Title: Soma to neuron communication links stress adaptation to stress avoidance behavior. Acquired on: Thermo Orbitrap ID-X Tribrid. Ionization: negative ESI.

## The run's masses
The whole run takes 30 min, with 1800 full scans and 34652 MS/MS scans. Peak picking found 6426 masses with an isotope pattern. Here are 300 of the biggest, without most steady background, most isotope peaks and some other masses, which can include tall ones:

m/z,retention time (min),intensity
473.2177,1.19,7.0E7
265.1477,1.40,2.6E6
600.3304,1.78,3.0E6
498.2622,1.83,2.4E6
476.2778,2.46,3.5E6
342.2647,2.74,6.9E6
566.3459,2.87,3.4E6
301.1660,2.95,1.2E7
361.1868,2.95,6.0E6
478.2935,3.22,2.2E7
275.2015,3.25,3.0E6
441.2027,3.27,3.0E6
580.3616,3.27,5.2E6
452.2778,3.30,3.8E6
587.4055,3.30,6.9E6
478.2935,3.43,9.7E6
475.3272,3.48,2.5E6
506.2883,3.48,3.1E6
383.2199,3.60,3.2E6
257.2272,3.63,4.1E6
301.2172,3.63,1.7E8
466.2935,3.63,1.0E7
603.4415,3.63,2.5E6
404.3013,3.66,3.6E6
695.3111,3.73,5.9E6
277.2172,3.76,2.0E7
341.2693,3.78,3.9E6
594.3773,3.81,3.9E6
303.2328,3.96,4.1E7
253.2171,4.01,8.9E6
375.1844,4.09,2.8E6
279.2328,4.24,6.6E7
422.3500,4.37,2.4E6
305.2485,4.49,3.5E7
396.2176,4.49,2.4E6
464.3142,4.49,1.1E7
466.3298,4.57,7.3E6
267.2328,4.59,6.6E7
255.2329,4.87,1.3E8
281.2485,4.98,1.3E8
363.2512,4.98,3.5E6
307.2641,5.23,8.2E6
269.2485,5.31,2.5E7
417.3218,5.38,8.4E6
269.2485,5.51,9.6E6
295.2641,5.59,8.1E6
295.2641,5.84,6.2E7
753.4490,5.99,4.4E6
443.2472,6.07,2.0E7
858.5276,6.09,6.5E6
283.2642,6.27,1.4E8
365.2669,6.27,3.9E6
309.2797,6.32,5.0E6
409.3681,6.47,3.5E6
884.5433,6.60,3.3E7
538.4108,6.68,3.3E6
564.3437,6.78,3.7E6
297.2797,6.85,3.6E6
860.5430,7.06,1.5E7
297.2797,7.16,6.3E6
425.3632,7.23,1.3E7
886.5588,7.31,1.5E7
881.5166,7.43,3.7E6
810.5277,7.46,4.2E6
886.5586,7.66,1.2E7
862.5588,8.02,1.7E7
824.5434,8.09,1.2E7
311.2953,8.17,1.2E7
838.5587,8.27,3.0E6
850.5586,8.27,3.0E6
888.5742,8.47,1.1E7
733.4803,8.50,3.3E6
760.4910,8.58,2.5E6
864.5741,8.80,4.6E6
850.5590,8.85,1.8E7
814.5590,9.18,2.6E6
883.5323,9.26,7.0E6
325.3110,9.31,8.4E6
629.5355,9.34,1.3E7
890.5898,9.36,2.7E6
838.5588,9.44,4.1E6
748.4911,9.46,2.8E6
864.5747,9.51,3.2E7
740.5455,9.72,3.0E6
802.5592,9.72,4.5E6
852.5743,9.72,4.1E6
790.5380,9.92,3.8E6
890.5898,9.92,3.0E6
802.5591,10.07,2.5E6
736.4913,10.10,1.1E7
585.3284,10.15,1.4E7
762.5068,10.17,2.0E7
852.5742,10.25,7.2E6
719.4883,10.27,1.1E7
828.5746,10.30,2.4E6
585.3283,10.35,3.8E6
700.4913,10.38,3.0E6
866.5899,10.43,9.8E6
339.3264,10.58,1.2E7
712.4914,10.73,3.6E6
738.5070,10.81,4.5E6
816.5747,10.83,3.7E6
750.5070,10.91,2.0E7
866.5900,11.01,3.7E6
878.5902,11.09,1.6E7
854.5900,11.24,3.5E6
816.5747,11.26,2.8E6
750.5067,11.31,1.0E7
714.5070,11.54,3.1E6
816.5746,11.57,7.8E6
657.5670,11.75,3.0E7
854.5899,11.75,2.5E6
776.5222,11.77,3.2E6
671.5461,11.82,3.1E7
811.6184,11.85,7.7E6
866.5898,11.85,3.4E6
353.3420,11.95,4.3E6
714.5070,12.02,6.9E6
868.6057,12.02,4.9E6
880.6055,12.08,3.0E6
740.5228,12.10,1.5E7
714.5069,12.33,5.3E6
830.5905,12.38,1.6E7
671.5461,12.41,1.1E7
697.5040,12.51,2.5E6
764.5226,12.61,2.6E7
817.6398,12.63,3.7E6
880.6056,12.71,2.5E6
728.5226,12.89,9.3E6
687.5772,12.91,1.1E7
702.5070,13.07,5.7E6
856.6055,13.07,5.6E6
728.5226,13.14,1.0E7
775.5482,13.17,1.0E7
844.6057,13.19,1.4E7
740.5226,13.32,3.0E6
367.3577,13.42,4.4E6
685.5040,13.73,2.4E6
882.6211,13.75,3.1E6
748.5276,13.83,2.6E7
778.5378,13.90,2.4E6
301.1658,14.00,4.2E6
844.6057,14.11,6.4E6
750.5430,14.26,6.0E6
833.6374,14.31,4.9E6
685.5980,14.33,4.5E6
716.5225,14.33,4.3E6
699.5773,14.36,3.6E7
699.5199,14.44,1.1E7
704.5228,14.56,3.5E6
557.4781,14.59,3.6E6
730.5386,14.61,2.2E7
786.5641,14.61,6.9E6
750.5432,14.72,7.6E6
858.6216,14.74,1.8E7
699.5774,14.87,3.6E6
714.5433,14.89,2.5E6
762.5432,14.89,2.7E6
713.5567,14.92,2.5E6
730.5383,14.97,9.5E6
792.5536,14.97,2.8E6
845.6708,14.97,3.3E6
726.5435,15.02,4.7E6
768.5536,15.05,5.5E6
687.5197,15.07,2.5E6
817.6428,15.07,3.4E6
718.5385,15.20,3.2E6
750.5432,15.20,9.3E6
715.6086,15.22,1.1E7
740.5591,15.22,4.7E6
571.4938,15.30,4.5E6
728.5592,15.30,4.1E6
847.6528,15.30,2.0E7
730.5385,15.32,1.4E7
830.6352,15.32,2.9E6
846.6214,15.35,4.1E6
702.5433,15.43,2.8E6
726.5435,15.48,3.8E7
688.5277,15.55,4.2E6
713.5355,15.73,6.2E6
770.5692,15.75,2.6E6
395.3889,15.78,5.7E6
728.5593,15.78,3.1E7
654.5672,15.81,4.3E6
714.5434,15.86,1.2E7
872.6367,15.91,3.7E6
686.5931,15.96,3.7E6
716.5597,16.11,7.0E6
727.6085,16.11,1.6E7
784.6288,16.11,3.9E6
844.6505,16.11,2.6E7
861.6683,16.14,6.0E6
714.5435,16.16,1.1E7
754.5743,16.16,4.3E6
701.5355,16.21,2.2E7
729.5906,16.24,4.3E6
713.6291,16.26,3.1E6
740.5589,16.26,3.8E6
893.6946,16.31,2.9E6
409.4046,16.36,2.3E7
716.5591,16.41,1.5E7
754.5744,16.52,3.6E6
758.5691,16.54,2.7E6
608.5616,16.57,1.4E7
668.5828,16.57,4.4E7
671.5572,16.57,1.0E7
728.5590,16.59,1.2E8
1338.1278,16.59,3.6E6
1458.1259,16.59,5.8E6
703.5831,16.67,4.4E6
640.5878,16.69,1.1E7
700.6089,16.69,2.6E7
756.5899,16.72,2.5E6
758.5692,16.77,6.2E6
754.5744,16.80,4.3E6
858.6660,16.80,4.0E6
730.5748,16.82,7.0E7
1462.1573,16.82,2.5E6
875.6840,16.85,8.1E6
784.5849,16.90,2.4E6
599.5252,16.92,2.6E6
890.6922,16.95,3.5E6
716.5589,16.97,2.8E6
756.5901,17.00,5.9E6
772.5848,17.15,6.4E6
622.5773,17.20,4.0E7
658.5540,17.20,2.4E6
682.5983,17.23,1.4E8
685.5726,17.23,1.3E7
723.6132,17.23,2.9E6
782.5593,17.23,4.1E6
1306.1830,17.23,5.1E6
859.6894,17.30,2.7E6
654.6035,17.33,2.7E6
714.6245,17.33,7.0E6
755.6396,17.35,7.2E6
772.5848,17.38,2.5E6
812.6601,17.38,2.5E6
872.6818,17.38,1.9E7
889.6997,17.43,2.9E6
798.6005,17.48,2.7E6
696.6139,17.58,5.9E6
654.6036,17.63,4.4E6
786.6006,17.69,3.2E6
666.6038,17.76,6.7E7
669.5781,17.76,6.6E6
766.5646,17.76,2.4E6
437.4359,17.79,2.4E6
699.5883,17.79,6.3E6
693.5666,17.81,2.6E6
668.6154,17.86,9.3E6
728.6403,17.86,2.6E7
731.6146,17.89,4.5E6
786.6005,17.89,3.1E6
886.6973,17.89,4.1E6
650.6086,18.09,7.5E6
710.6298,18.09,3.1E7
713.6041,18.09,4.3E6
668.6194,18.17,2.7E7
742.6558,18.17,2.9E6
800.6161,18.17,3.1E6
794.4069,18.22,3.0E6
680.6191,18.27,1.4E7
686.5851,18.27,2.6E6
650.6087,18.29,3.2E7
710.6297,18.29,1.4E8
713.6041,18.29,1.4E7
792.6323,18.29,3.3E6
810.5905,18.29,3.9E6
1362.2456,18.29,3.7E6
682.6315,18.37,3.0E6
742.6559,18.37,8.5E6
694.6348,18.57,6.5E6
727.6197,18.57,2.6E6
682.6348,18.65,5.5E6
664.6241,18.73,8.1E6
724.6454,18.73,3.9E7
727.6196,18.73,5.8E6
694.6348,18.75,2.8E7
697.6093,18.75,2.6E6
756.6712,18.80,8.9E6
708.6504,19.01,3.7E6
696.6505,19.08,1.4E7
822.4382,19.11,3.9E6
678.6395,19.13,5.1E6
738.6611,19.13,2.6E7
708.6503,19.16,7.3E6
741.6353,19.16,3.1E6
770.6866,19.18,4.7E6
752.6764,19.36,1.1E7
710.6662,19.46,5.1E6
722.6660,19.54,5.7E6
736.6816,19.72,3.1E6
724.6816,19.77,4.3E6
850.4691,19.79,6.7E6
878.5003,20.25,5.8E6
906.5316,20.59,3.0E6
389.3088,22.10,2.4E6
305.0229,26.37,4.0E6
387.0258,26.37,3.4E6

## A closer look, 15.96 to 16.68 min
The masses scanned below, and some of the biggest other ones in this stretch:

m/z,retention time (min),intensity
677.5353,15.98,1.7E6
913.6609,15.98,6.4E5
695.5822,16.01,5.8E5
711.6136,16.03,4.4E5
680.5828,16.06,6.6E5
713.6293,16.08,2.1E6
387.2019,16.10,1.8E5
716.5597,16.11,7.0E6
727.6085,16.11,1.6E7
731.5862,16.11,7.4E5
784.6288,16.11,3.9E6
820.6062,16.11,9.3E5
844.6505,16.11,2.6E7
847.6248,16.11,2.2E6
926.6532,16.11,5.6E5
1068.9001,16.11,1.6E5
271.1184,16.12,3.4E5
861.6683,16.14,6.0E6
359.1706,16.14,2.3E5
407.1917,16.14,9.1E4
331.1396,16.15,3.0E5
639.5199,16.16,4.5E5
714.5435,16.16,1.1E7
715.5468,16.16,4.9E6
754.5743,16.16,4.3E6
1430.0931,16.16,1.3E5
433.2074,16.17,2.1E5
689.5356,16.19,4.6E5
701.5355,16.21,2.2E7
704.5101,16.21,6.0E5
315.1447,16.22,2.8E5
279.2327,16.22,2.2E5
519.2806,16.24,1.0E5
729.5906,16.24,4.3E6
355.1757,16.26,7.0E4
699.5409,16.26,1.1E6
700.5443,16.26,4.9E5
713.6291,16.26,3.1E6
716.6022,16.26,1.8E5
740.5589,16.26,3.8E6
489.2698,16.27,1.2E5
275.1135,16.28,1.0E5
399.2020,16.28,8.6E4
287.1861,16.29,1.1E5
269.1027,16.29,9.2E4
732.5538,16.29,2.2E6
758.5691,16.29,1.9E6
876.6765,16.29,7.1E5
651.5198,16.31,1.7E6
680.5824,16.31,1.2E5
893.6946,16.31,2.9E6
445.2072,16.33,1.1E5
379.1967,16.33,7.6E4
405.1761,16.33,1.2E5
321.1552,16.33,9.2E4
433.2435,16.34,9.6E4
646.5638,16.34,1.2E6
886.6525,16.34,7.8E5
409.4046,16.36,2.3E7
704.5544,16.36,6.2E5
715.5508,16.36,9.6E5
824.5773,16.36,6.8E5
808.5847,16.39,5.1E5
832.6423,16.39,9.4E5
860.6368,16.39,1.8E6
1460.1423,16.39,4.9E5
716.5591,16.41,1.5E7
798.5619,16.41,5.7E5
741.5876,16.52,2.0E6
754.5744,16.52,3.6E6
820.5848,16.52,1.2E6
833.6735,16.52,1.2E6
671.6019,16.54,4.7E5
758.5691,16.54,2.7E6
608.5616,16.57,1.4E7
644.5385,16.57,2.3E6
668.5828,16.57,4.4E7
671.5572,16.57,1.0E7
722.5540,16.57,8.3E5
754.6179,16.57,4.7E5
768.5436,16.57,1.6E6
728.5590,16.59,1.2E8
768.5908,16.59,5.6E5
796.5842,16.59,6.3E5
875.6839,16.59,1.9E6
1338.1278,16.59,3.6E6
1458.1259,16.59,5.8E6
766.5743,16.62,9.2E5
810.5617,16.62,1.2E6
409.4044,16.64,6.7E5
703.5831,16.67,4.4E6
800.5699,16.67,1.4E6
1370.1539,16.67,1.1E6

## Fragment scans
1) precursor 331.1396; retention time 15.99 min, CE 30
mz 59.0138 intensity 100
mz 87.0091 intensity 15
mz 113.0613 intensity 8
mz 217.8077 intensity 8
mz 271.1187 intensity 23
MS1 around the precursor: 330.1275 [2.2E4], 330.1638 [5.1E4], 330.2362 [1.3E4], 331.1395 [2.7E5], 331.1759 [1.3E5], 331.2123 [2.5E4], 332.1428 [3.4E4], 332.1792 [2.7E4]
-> The ion is C15H23O8-. Confidence 0.99.
Peaks:
  59.0138: C2H3O2-
  87.0091: C3H3O3-
  113.0613: C6H9O2-
  271.1187: C13H19O6-

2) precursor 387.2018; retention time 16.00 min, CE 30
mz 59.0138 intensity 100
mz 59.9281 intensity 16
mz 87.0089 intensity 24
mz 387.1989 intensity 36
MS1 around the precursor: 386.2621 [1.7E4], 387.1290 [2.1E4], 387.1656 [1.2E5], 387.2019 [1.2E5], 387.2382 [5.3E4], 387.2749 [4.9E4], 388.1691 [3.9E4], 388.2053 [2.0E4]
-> The ion is C19H31O8-. Confidence 0.94.
Peaks:
  59.0138: C2H3O2-
  87.0089: C3H3O3-
  387.1989: C19H31O8- (precursor)

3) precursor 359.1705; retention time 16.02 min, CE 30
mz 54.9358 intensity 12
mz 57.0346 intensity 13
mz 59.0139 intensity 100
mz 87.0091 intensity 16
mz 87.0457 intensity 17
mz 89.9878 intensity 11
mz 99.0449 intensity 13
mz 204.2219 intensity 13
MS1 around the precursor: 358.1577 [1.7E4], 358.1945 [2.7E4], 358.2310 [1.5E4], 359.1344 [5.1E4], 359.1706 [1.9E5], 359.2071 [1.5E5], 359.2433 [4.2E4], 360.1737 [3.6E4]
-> The ion is C17H27O8-. Confidence 0.99.
Peaks:
  57.0346: C3H5O-
  59.0139: C2H3O2-
  87.0091: C3H3O3-
  87.0457: C4H7O2-
  99.0449: C5H7O2-

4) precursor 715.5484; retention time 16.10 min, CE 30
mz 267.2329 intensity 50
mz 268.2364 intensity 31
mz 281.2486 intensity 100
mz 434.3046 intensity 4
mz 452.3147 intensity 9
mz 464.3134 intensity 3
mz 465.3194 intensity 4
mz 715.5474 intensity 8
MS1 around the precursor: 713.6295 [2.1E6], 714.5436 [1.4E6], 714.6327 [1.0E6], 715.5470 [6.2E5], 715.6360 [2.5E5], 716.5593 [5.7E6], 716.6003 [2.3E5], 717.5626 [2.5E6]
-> Best ion formula, uncertain: C40H77NO7P-.

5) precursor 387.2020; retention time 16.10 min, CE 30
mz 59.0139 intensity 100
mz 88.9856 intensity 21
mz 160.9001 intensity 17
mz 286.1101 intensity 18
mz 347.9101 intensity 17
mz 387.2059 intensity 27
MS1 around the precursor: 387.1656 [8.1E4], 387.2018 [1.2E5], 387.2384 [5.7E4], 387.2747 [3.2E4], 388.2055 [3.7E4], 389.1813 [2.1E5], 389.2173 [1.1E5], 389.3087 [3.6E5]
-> The ion is C19H31O8-. A better scan would help confirm this. Confidence 0.98. The spectrum may be mixed.
Peaks:
  59.0139: C2H3O2-
  387.2059: C19H31O8- (precursor)

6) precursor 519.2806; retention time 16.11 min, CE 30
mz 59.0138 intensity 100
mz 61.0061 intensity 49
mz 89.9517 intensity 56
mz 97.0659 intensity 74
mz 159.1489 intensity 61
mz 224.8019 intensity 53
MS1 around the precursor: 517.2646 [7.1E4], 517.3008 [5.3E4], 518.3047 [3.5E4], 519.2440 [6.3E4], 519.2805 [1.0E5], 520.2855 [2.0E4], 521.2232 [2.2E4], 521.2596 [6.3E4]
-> Best ion formula, uncertain: C25H43O11-. Another ion of the same compound would help confirm this. Some main peaks are unassigned, so the spectrum may be mixed.

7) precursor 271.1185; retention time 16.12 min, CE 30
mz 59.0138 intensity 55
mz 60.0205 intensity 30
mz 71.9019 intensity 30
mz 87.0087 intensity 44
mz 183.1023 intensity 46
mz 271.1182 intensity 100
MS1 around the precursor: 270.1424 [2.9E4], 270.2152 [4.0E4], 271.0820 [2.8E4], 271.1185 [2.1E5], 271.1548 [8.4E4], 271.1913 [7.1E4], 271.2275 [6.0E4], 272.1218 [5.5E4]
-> The ion is C13H19O6-. A better scan would help confirm this. Confidence 0.97. The spectrum may be mixed.
Peaks:
  59.0138: C2H3O2-
  87.0087: C3H3O3-
  183.1023: C10H15O3-
  271.1182: C13H19O6- (precursor)

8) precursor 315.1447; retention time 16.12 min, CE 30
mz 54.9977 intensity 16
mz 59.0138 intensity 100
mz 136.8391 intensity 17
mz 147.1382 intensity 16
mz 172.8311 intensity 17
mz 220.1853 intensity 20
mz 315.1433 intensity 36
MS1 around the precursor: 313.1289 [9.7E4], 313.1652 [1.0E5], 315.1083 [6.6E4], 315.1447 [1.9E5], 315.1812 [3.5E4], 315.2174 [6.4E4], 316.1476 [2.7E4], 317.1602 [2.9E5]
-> Best ion formula, uncertain: C15H23O7-. A better scan would help confirm this. Confidence 0.77.
Peaks:
  59.0138: C2H3O2-
  147.1382: C8H19O2-
  315.1433: C15H23O7- (precursor)

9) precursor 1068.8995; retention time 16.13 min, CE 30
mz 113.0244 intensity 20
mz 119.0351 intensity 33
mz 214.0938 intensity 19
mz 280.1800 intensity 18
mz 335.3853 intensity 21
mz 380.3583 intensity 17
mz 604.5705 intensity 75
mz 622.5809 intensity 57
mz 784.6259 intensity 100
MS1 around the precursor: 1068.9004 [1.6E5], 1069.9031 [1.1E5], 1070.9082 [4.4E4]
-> Unknown.

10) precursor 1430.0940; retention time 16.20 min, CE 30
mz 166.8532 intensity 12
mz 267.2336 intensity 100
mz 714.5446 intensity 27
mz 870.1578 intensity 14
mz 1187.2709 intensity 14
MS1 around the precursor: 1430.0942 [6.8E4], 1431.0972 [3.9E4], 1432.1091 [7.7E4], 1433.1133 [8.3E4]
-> The ion is C80H155N2O14P2-. Another ion of the same compound would help confirm this. Confidence 0.93.
Peaks:
  267.2336: C17H31O2-

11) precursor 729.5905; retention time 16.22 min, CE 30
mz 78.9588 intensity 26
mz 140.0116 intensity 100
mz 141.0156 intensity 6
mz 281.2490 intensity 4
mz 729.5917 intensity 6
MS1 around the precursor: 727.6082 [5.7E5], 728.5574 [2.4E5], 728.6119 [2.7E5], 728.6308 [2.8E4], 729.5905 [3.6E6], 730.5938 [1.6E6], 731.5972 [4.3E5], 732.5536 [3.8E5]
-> The ion is C41H82N2O6P-. Confidence 0.98.
Peaks:
  78.9588: O3P-
  140.0116: C2H7NO4P-
  729.5917: C41H82N2O6P- (precursor)

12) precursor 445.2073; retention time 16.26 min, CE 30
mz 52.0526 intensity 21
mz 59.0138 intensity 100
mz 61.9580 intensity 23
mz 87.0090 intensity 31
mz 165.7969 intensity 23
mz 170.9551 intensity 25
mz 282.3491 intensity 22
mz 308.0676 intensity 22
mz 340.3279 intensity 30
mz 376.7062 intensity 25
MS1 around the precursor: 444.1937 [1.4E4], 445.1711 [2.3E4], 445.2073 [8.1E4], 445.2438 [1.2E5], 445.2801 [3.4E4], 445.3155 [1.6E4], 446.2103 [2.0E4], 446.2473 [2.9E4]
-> Best ion formula, uncertain: C21H33O10-. A better scan would help confirm this. The spectrum may be mixed.

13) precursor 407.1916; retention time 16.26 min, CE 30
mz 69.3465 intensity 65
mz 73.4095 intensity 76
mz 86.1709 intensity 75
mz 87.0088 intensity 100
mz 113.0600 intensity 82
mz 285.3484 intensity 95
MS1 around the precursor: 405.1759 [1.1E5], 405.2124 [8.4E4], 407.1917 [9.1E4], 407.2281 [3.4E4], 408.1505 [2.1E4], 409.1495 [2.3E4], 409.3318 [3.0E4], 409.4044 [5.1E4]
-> Best ion formula, uncertain: C18H31O10-. Some main peaks are unassigned, so the spectrum may be mixed.

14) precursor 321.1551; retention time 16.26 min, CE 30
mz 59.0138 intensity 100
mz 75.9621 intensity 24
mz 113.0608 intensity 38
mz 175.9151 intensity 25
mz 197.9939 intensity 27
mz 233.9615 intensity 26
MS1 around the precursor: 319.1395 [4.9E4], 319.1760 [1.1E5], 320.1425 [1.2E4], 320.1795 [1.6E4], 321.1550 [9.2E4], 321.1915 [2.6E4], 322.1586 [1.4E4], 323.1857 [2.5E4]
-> Best ion formula, uncertain: C14H25O8-. Confidence 0.65.
Peaks:
  59.0138: C2H3O2-
  113.0608: C6H9O2-

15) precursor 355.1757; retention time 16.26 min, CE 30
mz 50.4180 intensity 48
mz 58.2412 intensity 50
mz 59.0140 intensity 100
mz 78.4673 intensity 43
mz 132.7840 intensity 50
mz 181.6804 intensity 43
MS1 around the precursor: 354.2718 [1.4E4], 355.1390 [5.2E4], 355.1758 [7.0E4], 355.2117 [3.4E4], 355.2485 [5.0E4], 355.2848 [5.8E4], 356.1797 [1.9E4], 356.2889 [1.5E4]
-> The ion is C18H27O7-. Another ion of the same compound would help confirm this. The spectrum may be mixed.

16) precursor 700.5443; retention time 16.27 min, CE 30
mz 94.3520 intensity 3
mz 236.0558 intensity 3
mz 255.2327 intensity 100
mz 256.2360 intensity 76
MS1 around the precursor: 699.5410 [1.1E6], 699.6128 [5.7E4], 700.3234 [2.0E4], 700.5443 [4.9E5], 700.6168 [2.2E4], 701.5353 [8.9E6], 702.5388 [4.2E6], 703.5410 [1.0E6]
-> Best ion formula, uncertain: C40H75O9-. The selected precursor is its M+1 isotope peak. Confidence 0.71.

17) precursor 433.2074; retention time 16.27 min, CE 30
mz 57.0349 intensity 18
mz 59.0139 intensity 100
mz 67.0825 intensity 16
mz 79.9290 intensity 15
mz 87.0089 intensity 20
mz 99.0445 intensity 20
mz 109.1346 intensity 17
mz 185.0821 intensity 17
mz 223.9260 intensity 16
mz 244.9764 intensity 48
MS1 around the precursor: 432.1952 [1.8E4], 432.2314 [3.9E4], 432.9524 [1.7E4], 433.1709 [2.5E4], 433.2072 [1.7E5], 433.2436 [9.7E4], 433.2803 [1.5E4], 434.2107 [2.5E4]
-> Best ion formula, uncertain: C20H33O10-. A better scan would help confirm this. Confidence 0.79.
Peaks:
  57.0349: C3H5O-
  59.0139: C2H3O2-
  87.0089: C3H3O3-
  99.0445: C5H7O2-
  185.0821: C9H13O4-

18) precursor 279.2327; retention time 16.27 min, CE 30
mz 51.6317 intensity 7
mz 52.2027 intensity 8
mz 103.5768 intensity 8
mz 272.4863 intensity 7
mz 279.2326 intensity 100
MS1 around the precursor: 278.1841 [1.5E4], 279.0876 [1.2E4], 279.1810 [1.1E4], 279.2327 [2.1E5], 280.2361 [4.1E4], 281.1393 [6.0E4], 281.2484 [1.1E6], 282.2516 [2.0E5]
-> Best ion formula, uncertain: C18H31O2-. Possibly formed in the source.

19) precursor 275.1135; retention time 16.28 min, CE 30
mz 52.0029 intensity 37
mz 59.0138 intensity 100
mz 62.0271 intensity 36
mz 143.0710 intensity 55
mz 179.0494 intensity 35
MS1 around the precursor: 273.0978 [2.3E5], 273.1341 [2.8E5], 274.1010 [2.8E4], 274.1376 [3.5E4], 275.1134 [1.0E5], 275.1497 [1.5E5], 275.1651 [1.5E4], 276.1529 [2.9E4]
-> Best ion formula, uncertain: C12H19O7-. Confidence 0.72. The spectrum may be mixed.
Peaks:
  59.0138: C2H3O2-
  143.0710: C7H11O3-

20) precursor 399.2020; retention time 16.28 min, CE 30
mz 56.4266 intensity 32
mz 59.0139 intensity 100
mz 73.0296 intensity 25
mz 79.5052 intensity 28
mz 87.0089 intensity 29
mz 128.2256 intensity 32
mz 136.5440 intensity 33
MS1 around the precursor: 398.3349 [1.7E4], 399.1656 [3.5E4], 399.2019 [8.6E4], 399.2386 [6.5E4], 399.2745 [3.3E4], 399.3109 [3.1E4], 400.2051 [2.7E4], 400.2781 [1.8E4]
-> The ion is C20H31O8-. Confidence 0.93. The spectrum may be mixed.
Peaks:
  59.0139: C2H3O2-
  73.0296: C3H5O2-
  87.0089: C3H3O3-

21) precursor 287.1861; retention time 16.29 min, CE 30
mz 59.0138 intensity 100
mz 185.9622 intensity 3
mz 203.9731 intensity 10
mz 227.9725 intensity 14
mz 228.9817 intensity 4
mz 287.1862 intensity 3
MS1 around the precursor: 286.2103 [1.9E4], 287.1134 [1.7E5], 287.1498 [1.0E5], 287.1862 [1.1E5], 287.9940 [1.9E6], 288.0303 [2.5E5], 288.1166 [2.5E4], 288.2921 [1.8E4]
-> Best ion formula, uncertain: C15H27O5-. Another ion of the same compound would help confirm this. Confidence 0.89. The spectrum may be mixed.
Peaks:
  59.0138: C2H3O2-
  287.1862: C15H27O5- (precursor)

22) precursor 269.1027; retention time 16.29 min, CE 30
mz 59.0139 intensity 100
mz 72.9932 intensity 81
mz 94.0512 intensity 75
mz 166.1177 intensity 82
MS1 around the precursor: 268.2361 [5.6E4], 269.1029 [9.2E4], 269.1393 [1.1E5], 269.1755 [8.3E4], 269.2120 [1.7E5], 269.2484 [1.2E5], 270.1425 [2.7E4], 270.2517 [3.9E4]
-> Best ion formula, uncertain: C13H17O6-. Confidence 0.80. The spectrum may be mixed.
Peaks:
  59.0139: C2H3O2-
  72.9932: C2HO3-

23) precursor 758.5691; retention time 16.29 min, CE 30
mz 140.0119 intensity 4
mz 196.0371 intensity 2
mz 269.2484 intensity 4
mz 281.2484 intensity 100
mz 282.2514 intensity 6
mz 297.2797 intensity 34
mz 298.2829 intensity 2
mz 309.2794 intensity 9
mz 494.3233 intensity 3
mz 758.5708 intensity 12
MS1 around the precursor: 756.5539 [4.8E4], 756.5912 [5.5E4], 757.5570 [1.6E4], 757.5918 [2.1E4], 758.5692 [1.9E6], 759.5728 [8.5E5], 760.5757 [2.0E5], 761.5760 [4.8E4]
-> PE 18:1_19:0, C42H82NO8P, [M-H]-; phosphatidylethanolamine by its class-specific fragments.
Peaks:
  140.0119: C2H7NO4P-
  281.2484: C18H33O2-
  297.2797: C19H37O2-
  309.2794: C20H37O2-
  758.5708: C42H81NO8P- (precursor)

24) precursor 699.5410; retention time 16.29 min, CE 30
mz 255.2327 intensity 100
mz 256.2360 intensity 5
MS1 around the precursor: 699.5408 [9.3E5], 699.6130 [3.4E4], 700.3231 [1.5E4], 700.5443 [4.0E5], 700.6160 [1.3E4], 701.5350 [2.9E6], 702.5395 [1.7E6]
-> Best ion formula, uncertain: C40H75O9-. A better scan would help confirm this. Confidence 0.71.
Peaks:
  255.2327: C16H31O2-

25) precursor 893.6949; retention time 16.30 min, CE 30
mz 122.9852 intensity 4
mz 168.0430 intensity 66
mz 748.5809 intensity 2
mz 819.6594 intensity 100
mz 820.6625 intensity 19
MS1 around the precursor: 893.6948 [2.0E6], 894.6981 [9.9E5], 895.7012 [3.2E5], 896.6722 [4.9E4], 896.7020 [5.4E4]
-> A weak lead: SM 41:0;O4, C46H95N2O8P, [M+CH3COO]-. Confidence 0.95.
Peaks:
  168.0430: C4H11NO4P-
  819.6594: C45H92N2O8P-

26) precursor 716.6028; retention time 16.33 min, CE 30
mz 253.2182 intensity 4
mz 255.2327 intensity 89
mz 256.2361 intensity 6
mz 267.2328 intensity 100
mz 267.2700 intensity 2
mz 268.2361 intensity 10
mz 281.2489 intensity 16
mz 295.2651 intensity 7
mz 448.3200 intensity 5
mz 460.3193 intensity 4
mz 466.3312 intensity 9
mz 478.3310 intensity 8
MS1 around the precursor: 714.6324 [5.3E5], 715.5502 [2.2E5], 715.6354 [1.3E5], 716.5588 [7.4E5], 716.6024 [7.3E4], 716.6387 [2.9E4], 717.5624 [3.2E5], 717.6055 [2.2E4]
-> Ranked ion formulas (unconfirmed): C41H82NO8- 0.88. Assuming C41H82NO8-: fragment formulas: 281.2489 C18H33O2-, 267.2328 C17H31O2-, 255.2327 C16H31O2-. The spectrum may be mixed.

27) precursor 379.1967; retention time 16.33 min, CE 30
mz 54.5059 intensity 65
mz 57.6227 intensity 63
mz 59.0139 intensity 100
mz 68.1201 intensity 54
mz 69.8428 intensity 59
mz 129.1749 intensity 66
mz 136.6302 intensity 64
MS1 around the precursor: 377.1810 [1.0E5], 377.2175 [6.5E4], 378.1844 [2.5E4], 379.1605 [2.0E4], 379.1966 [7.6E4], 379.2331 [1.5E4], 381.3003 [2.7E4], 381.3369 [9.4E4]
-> Best ion formula, uncertain: C17H31O9-. A better scan would help confirm this. Some main peaks are unassigned, so the spectrum may be mixed.

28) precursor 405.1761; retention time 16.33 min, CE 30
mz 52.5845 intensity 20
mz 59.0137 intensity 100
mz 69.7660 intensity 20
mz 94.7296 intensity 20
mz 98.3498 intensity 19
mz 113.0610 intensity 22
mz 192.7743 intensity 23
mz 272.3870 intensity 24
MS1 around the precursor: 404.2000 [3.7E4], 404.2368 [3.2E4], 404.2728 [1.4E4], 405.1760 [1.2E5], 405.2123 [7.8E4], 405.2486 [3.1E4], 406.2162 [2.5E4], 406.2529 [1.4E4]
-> Best ion formula, uncertain: C18H29O10-. Some main peaks are unassigned, so the spectrum may be mixed.

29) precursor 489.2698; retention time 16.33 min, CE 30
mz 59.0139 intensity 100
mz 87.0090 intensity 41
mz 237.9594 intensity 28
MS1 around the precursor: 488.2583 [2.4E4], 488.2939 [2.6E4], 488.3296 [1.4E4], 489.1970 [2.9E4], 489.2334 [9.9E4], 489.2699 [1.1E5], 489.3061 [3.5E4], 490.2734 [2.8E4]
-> Best ion formula, uncertain: C24H41O10-. A better scan would help confirm this. Confidence 0.79. The spectrum may be mixed.
Peaks:
  59.0139: C2H3O2-
  87.0090: C3H3O3-

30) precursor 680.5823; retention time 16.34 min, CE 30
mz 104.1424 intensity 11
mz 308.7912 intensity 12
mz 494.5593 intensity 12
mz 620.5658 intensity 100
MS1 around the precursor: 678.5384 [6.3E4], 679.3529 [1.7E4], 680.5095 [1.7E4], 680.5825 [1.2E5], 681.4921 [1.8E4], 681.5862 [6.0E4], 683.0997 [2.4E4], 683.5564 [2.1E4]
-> The ion is C41H78NO6-. A better scan would help confirm this.

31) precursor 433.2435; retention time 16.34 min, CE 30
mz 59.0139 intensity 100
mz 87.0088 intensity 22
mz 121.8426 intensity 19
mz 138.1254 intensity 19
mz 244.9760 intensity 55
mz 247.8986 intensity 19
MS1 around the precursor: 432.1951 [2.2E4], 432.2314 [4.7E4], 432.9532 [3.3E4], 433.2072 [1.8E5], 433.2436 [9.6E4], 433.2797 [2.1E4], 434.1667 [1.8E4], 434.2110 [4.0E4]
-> Best ion formula, uncertain: C21H37O9-. Another ion of the same compound would help confirm this. Confidence 0.88. The spectrum may be mixed.
Peaks:
  59.0139: C2H3O2-
  87.0088: C3H3O3-

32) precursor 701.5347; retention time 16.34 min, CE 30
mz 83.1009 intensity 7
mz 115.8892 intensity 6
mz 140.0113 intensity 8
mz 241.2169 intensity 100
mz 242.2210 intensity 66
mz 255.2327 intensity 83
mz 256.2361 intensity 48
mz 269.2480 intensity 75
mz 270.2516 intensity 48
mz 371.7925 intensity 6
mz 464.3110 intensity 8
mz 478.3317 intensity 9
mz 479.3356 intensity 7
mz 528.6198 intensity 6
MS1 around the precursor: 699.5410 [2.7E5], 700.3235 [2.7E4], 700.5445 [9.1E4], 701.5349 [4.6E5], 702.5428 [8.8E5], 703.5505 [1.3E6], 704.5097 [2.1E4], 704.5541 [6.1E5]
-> Unassigned.

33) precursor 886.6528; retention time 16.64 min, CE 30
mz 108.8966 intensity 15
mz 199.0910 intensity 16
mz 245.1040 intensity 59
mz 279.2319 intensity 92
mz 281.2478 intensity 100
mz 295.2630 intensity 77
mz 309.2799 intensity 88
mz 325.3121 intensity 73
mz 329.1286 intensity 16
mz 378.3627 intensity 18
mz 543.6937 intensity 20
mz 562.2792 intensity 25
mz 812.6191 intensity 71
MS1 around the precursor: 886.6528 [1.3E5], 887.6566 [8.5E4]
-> Lipid: PC 39:2 (C47H90NO8P, [M+CH3COO]-).
Peaks:
  279.2319: C18H31O2-
  281.2478: C18H33O2-
  309.2799: C20H37O2-
  562.2792: C26H45NO10P-
  812.6191: C46H87NO8P-

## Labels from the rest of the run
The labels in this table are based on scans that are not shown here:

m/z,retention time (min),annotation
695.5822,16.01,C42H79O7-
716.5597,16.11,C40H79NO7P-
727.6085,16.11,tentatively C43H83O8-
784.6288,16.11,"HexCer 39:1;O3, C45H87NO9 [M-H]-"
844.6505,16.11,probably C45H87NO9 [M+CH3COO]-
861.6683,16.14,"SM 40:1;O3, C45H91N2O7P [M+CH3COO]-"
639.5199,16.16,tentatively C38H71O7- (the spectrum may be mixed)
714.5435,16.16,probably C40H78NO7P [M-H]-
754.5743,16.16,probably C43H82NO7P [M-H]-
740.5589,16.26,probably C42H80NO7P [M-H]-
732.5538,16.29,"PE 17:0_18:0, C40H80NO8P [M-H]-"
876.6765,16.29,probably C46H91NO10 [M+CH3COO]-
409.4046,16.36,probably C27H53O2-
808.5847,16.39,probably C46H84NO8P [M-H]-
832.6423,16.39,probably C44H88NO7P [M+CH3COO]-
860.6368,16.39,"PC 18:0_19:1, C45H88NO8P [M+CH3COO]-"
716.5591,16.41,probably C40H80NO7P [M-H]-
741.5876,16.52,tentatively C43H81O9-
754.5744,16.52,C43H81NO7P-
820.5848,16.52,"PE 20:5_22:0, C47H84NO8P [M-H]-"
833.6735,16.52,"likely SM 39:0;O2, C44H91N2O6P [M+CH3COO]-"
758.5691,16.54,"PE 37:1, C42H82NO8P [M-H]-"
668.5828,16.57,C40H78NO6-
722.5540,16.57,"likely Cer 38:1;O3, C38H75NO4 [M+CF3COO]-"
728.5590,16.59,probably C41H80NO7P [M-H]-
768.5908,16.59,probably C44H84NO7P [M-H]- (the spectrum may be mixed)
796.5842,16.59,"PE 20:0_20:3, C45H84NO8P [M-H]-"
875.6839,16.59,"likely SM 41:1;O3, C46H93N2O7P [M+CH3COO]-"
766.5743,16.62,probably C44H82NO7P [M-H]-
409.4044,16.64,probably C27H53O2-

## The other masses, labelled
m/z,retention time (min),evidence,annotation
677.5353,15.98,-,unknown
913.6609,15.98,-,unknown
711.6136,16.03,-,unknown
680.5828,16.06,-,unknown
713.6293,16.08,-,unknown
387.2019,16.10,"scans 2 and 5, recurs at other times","C19H31O8- (perhaps background, or a peak's tail)"
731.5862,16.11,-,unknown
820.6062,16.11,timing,probably [M+Cl]- of the molecule that gives 784.6288 (HexCer 39:1;O3)
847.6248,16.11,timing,probably [M+NO3]- of the molecule that gives 784.6288 (HexCer 39:1;O3)
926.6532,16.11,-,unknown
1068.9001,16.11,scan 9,unknown
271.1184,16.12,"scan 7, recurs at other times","probably C13H19O6- (the spectrum may be mixed) (perhaps background, or a peak's tail)"
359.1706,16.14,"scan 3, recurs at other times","C17H27O8- (perhaps background, or a peak's tail)"
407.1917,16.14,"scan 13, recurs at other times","tentatively C18H31O10- (the spectrum may be mixed) (perhaps background, or a peak's tail)"
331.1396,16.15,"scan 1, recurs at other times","C15H23O8- (perhaps background, or a peak's tail)"
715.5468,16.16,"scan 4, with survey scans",probably an isotope peak of 714.5435
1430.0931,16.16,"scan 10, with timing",probably [2M-H]- of the molecule that gives 714.5435 (C40H78NO7P)
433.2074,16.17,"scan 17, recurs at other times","tentatively C20H33O10- (perhaps background, or a peak's tail)"
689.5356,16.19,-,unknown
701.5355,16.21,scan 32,unknown
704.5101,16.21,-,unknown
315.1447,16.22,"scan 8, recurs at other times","tentatively C15H23O7- (perhaps background, or a peak's tail)"
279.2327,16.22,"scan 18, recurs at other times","tentatively C18H31O2- (perhaps background, or a peak's tail)"
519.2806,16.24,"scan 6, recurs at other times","tentatively C25H43O11- (the spectrum may be mixed) (perhaps background, or a peak's tail)"
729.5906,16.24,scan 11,C41H82N2O6P-
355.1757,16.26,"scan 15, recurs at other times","probably C18H27O7- (the spectrum may be mixed) (perhaps background, or a peak's tail)"
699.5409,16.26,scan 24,tentatively C40H75O9-
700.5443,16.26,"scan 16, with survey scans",probably an isotope peak of 699.5409
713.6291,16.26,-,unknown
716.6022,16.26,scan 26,unknown
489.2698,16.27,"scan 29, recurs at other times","tentatively C24H41O10- (the spectrum may be mixed) (perhaps background, or a peak's tail)"
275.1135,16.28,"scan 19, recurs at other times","tentatively C12H19O7- (the spectrum may be mixed) (perhaps background, or a peak's tail)"
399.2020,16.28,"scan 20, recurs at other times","C20H31O8- (the spectrum may be mixed) (perhaps background, or a peak's tail)"
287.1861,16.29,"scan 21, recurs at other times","tentatively C15H27O5- (the spectrum may be mixed) (perhaps background, or a peak's tail)"
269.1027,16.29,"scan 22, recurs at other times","tentatively C13H17O6- (the spectrum may be mixed) (perhaps background, or a peak's tail)"
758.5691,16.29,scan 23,"PE 18:1_19:0, C42H82NO8P [M-H]-"
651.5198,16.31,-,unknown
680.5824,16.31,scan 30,probably C41H78NO6-
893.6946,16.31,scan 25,"tentatively SM 41:0;O4, C46H95N2O8P [M+CH3COO]-"
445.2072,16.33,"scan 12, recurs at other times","tentatively C21H33O10- (the spectrum may be mixed) (perhaps background, or a peak's tail)"
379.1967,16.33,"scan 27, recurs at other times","tentatively C17H31O9- (the spectrum may be mixed) (perhaps background, or a peak's tail)"
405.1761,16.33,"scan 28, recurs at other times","tentatively C18H29O10- (the spectrum may be mixed) (perhaps background, or a peak's tail)"
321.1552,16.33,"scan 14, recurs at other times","tentatively C14H25O8- (perhaps background, or a peak's tail)"
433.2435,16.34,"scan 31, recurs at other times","tentatively C21H37O9- (the spectrum may be mixed) (perhaps background, or a peak's tail)"
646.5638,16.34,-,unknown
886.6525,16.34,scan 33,"PC 39:2, C47H90NO8P [M+CH3COO]-"
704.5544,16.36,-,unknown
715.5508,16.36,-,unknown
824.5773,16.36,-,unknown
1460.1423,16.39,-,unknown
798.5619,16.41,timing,probably [M-H+CH3COONa]- of the molecule that gives 716.5591 (C40H80NO7P)
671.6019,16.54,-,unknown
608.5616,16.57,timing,probably [M-H]- of the molecule that gives 722.5540 (likely Cer 38:1;O3)
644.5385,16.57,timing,probably [M+Cl]- of the molecule that gives 722.5540 (likely Cer 38:1;O3)
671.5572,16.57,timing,probably [M+NO3]- of the molecule that gives 722.5540 (likely Cer 38:1;O3)
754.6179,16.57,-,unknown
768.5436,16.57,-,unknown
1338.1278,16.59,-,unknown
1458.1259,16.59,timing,probably [2M-H]- of the molecule that gives 728.5590 (C41H80NO7P)
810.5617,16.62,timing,probably [M-H+CH3COONa]- of the molecule that gives 728.5590 (C41H80NO7P)
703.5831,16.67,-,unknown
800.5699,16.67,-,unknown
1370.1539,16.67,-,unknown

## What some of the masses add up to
- At 16.11 min, 3 masses probably come from one molecule, HexCer 39:1;O3 (C45H87NO9): 784.6288 [M-H]-, 820.6062 [M+Cl]- and 847.6248 [M+NO3]-.
- At 16.16 min, 2 masses probably come from one molecule, C40H78NO7P: 714.5435 [M-H]- and 1430.0931 [2M-H]-.
- At 16.41 min, 2 masses probably come from one molecule, C40H80NO7P: 716.5591 [M-H]- and 798.5619 [M-H+CH3COONa]-.
- At 16.57 min, 4 masses probably come from one molecule, likely Cer 38:1;O3 (C38H75NO4): 722.5540 [M+CF3COO]-, 608.5616 [M-H]-, 644.5385 [M+Cl]- and 671.5572 [M+NO3]-.
- At 16.59 min, 3 masses probably come from one molecule, C41H80NO7P: 728.5590 [M-H]-, 810.5617 [M-H+CH3COONa]- and 1458.1259 [2M-H]-.